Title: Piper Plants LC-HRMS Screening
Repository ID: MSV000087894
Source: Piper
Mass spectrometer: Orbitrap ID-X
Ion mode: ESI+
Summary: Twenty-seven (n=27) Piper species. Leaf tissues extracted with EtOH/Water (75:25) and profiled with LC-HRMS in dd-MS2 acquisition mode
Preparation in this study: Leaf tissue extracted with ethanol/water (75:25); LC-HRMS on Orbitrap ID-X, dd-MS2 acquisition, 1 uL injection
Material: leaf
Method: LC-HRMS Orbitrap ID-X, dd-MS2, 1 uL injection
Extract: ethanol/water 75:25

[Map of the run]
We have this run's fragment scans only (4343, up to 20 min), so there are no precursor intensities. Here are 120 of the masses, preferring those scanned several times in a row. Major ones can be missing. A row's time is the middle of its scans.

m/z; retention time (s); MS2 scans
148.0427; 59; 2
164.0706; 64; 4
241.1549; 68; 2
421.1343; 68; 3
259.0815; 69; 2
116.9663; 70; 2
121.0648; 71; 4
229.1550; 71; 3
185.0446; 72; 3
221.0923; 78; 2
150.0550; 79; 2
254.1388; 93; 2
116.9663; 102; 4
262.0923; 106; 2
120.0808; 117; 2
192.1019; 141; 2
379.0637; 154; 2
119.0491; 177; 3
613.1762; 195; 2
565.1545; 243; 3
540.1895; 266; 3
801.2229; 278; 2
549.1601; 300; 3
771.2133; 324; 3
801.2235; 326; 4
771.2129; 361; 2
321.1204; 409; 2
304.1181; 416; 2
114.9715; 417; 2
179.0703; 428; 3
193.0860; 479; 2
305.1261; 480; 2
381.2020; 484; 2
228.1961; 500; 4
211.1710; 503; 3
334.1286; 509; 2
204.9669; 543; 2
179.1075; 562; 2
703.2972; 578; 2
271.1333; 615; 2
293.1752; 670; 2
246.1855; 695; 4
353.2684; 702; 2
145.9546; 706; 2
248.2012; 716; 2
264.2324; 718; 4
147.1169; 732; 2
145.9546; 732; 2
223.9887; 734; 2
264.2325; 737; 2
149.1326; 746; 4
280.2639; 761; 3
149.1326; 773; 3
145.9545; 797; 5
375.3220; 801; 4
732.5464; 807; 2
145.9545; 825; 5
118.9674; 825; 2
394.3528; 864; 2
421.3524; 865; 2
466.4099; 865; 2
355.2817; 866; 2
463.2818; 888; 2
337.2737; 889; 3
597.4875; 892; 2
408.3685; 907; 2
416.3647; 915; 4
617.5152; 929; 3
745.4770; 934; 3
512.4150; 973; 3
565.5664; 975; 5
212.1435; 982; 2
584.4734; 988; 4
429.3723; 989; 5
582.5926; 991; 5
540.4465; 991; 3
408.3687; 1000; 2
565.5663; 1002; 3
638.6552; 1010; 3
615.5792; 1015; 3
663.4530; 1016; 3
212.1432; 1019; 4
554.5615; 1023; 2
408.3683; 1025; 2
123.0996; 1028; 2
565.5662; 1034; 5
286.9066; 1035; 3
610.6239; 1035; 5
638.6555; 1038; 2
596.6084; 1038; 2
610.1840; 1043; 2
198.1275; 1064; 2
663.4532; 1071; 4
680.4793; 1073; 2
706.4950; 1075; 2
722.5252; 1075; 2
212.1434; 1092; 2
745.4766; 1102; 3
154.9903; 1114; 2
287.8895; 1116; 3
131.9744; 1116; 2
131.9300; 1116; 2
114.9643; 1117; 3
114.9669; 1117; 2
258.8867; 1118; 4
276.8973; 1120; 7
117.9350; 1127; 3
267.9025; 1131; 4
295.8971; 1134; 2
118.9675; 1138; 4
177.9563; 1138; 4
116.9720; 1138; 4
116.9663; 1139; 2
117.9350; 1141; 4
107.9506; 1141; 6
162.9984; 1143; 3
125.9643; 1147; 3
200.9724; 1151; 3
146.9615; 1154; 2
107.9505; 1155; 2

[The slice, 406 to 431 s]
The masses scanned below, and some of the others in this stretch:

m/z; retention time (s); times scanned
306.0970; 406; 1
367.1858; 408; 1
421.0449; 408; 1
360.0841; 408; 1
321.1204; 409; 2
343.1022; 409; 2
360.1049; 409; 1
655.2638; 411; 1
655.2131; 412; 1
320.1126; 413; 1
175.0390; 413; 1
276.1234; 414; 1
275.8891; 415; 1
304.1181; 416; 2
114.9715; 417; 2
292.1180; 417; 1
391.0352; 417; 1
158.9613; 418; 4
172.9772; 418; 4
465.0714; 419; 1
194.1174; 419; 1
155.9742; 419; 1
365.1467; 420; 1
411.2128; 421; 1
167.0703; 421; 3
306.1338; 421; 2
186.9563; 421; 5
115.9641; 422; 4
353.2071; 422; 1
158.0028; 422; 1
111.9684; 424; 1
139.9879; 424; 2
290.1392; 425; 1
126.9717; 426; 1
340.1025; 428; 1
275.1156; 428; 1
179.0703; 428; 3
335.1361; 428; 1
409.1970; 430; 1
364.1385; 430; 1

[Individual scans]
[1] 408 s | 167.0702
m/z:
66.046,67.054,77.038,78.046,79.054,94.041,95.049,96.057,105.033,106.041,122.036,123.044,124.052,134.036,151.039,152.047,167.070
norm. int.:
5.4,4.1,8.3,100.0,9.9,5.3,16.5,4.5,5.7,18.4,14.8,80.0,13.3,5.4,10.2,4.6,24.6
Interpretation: The ion is C9H11O3+. May be an in-source fragment. Estimated probability 1.00.
Peak formulas, by exact mass: 167.070 C9H11O3+ precursor; 151.039 C8H7O3+ (loss of CH4); 124.052 C7H8O2+•; 123.044 C7H7O2+ (loss of C2H4O); 122.036 C7H6O2+•; 106.041 C7H6O+•; 105.033 C7H5O+ (loss of C2H6O2); 95.049 C6H7O+ (loss of C3H4O2); 79.054 C6H7+ (loss of C3H4O3); 78.046 C6H6+•; 77.038 C6H5+ (loss of C3H6O3); 67.054 C5H7+ (loss of C4H4O3)

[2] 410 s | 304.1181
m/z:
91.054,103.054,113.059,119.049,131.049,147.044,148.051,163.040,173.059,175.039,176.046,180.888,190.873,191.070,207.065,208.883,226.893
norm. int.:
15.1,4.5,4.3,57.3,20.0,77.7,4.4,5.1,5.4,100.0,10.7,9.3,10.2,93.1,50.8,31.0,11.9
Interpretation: The ion is C16H18NO5+. Estimated probability 1.00. Class: Cinnamic acids and derivatives.
Peak formulas, by exact mass: 207.065 C11H11O4+ (loss of C5H7NO); 191.070 C11H11O3+ (loss of C5H7NO2); 176.046 C10H8O3+•; 175.039 C10H7O3+ (loss of C6H11NO2); 173.059 C11H9O2+ (loss of C5H9NO3); 147.044 C9H7O2+ (loss of C7H11NO3); 131.049 C9H7O+ (loss of C7H11NO4); 119.049 C8H7O+ (loss of C8H11NO4); 113.059 C6H9O2+ (loss of C10H9NO3); 103.054 C8H7+; 91.054 C7H7+

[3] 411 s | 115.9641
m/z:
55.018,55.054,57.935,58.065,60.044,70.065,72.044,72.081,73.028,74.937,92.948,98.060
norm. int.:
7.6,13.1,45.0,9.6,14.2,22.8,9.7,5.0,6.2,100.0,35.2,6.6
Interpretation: Reads as nickel adduct ion (NiC2H4NO+). Estimated probability 0.86.

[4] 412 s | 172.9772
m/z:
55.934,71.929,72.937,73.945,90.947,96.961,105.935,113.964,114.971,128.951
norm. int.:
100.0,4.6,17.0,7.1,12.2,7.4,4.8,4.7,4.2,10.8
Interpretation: Likely inorganic or metal-containing ion. Estimated probability 0.80.

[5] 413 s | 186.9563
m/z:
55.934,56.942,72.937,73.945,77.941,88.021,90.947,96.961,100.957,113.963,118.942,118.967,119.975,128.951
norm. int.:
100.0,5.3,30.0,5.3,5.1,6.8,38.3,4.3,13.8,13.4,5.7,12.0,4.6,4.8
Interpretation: Likely inorganic or metal-containing ion. Estimated probability 0.80.

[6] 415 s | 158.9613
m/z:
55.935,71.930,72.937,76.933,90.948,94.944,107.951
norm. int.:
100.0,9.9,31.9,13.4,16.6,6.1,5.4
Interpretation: Likely salt cluster ion. Estimated probability 0.80.

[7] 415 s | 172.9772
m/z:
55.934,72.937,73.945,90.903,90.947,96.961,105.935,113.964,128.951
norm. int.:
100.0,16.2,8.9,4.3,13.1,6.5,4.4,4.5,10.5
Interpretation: Likely inorganic or metal-containing ion. Estimated probability 0.80.

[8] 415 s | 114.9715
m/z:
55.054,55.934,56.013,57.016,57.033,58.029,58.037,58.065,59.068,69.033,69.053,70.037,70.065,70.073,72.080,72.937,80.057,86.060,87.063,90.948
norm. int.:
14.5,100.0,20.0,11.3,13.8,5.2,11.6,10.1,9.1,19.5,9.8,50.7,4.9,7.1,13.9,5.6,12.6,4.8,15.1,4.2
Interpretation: Reads as iron adduct ion (FeC2H5NO+). A better scan would help confirm this. Estimated probability 0.95.

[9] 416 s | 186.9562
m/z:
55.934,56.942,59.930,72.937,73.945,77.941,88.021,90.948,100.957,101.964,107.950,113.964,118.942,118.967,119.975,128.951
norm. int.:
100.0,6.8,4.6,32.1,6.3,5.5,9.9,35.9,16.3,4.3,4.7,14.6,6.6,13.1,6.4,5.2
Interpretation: Likely inorganic or metal-containing ion. Estimated probability 0.80.

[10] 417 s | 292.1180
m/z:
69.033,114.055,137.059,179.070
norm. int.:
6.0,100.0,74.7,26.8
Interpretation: Likely formula C15H17NO5 ([M+H]+, ion C15H18NO5+). Estimated probability 0.88. Class: Phenols.
Peak formulas, by exact mass: 179.070 C10H11O3+ (loss of C5H7NO2); 137.059 C8H9O2+ (loss of C7H9NO3); 114.055 C5H8NO2+ (loss of C10H10O3); 69.033 C4H5O+
Ranked candidates for C15H17NO5 [M+H]+: COc1cc(CCC(=O)N2CCC3OC3C2=O)ccc1O 0.25; COc1ccc(CCC(=O)N2CCC3OC3C2=O)cc1O (in silico) 0.04; other 0.71

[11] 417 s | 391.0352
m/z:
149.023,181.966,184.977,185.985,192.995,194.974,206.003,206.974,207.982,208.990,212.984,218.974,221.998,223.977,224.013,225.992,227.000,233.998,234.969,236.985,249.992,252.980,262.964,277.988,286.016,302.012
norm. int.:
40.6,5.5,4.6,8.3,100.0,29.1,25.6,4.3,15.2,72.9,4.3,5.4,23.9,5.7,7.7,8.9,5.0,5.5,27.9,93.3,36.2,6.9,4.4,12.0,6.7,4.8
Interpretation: Likely metal adduct ion. Estimated probability 0.58.

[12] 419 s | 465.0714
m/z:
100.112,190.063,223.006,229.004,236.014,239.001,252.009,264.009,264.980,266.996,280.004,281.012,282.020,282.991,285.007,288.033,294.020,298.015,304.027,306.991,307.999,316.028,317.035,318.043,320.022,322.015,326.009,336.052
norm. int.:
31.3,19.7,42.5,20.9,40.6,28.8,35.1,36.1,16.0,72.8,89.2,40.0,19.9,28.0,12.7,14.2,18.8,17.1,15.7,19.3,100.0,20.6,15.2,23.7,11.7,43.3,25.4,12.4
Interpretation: Losses from the precursor: C6H12O6 to 285.007. Low-mass fragments fit 100.112 C6H14N+. Tentative formulas, best first: C18H17N4O9S+, score 0.19.

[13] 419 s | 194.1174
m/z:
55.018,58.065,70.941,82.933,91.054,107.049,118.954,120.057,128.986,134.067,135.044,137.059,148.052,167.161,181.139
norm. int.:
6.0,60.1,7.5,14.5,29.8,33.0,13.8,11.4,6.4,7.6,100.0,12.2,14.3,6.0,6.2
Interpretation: Tentatively (4-carboxyphenyl)methyl-trimethylazanium, C[N+](C)(C)Cc1ccc(C(=O)O)cc1 or a related isomer (C11H16NO2, [M]+). Estimated probability 0.51.
Peak formulas, by exact mass: 148.052 C9H8O2+•; 137.059 C8H9O2+ (loss of C3H7N); 135.044 C8H7O2+ (loss of C3H9N); 120.057 C8H8O+•; 107.049 C7H7O+ (loss of C4H9NO); 91.054 C7H7+ (loss of C4H9NO2); 58.065 C3H8N+ (loss of C8H8O2); 55.018 C3H3O+ (loss of C8H13NO)
Ranked candidates for C11H16NO2 [M]+: (4-carboxyphenyl)methyl-trimethylazanium, C[N+](C)(C)Cc1ccc(C(=O)O)cc1 0.44; (3-carboxyphenyl)methyl-trimethylazanium, C[N+](C)(C)Cc1cccc(C(=O)O)c1 0.06; other 0.50

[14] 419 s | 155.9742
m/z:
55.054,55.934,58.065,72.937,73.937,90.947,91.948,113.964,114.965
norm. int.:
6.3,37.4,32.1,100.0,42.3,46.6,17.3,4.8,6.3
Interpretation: Likely inorganic or metal-containing ion. Estimated probability 0.80.

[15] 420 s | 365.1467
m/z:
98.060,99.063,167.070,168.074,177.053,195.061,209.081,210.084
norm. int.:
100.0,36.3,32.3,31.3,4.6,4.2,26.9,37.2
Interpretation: Low-mass fragments fit 167.070 C9H11O3+, 98.060 C5H8NO+.

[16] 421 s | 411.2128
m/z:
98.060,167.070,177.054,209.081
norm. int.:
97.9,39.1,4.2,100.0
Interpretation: Tentative formulas, best first: C20H31N2O7+, score 0.66. If C20H31N2O7+: assigned product ions: 209.081 C11H13O4+, 177.054 C10H9O3+, 167.070 C9H11O3+, 98.060 C5H8NO+.

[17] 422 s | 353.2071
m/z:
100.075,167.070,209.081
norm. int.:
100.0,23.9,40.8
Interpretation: Likely formula C18H28N2O5 ([M+H]+, ion C18H29N2O5+). Estimated probability 0.74.
Peak formulas, by exact mass: 209.081 C11H13O4+ (loss of C7H16N2O); 167.070 C9H11O3+ (loss of C9H18N2O2); 100.075 C5H10NO+

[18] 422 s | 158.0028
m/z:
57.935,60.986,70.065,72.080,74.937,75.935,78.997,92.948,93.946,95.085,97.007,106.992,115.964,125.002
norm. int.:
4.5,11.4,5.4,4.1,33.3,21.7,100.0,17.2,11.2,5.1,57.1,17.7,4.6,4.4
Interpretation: Not annotated.

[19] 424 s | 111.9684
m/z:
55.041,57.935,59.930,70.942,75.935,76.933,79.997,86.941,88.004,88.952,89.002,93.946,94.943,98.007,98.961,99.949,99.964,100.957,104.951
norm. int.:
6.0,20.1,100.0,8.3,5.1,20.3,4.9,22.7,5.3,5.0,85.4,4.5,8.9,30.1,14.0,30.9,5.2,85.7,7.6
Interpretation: Likely inorganic or metal-containing ion. Estimated probability 0.80.

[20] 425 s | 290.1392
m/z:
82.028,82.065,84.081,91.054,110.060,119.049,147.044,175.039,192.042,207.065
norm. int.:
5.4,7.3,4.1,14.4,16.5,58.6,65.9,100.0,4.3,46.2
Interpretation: Likely formula C16H19NO4 ([M+H]+, ion C16H20NO4+). Estimated probability 0.90. Class: Cinnamic acids and derivatives.
Peak formulas, by exact mass: 207.065 C11H11O4+ (loss of C5H9N); 175.039 C10H7O3+ (loss of C6H13NO); 147.044 C9H7O2+ (loss of C7H13NO2); 119.049 C8H7O+ (loss of C8H13NO3); 110.060 C6H8NO+ (loss of C10H12O3); 91.054 C7H7+ (loss of C9H13NO4); 84.081 C5H10N+; 82.065 C5H8N+; 82.028 C4H4NO+
Ranked candidates for C16H19NO4 [M+H]+: COc1cc(C=CC(=O)N2C=CCCC2)cc(OC)c1O (in silico) 0.16; other 0.84

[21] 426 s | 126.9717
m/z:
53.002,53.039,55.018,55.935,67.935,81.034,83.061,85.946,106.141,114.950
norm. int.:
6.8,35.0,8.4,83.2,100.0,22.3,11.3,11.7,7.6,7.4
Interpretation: Reads as iron adduct ion (FeC3H5NO+). Estimated probability 0.97.

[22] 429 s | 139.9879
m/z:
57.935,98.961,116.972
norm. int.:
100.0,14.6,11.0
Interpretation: Likely inorganic or metal-containing ion. Estimated probability 0.80.

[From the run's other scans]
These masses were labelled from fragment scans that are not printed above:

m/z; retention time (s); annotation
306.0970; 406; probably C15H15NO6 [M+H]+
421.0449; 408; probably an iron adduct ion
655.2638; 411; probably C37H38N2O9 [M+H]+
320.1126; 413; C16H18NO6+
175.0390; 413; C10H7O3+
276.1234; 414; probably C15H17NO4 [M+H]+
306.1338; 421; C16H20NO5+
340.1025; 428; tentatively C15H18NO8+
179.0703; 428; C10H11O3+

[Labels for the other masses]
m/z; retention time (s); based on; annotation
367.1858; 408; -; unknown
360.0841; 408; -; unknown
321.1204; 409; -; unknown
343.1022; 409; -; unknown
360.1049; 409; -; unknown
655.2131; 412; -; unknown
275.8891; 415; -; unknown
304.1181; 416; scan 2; C16H18NO5+
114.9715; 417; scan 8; probably an iron adduct ion
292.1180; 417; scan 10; probably C15H17NO5 [M+H]+
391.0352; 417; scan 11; probably a metal adduct ion
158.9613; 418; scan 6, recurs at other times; probably a salt cluster ion (perhaps background, or a peak's tail)
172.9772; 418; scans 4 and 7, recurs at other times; probably an inorganic or metal-containing ion (perhaps background, or a peak's tail)
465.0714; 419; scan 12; unknown
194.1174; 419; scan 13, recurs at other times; tentatively (4-carboxyphenyl)methyl-trimethylazanium or an isomer, C11H16NO2 [M]+, usually a lab contaminant (perhaps background, or a peak's tail)
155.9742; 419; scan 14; probably an inorganic or metal-containing ion
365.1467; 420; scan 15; unknown
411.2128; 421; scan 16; unknown
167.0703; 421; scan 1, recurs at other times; C9H11O3+ (perhaps background, or a peak's tail)
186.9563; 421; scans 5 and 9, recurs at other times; probably an inorganic or metal-containing ion (perhaps background, or a peak's tail)
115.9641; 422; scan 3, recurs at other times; probably a nickel adduct ion (perhaps background, or a peak's tail)
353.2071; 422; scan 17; probably C18H28N2O5 [M+H]+
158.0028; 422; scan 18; unknown
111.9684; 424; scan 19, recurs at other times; probably an inorganic or metal-containing ion (perhaps background, or a peak's tail)
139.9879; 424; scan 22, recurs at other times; probably an inorganic or metal-containing ion (perhaps background, or a peak's tail)
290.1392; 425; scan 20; probably C16H19NO4 [M+H]+
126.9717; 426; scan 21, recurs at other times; probably an iron adduct ion (perhaps background, or a peak's tail)
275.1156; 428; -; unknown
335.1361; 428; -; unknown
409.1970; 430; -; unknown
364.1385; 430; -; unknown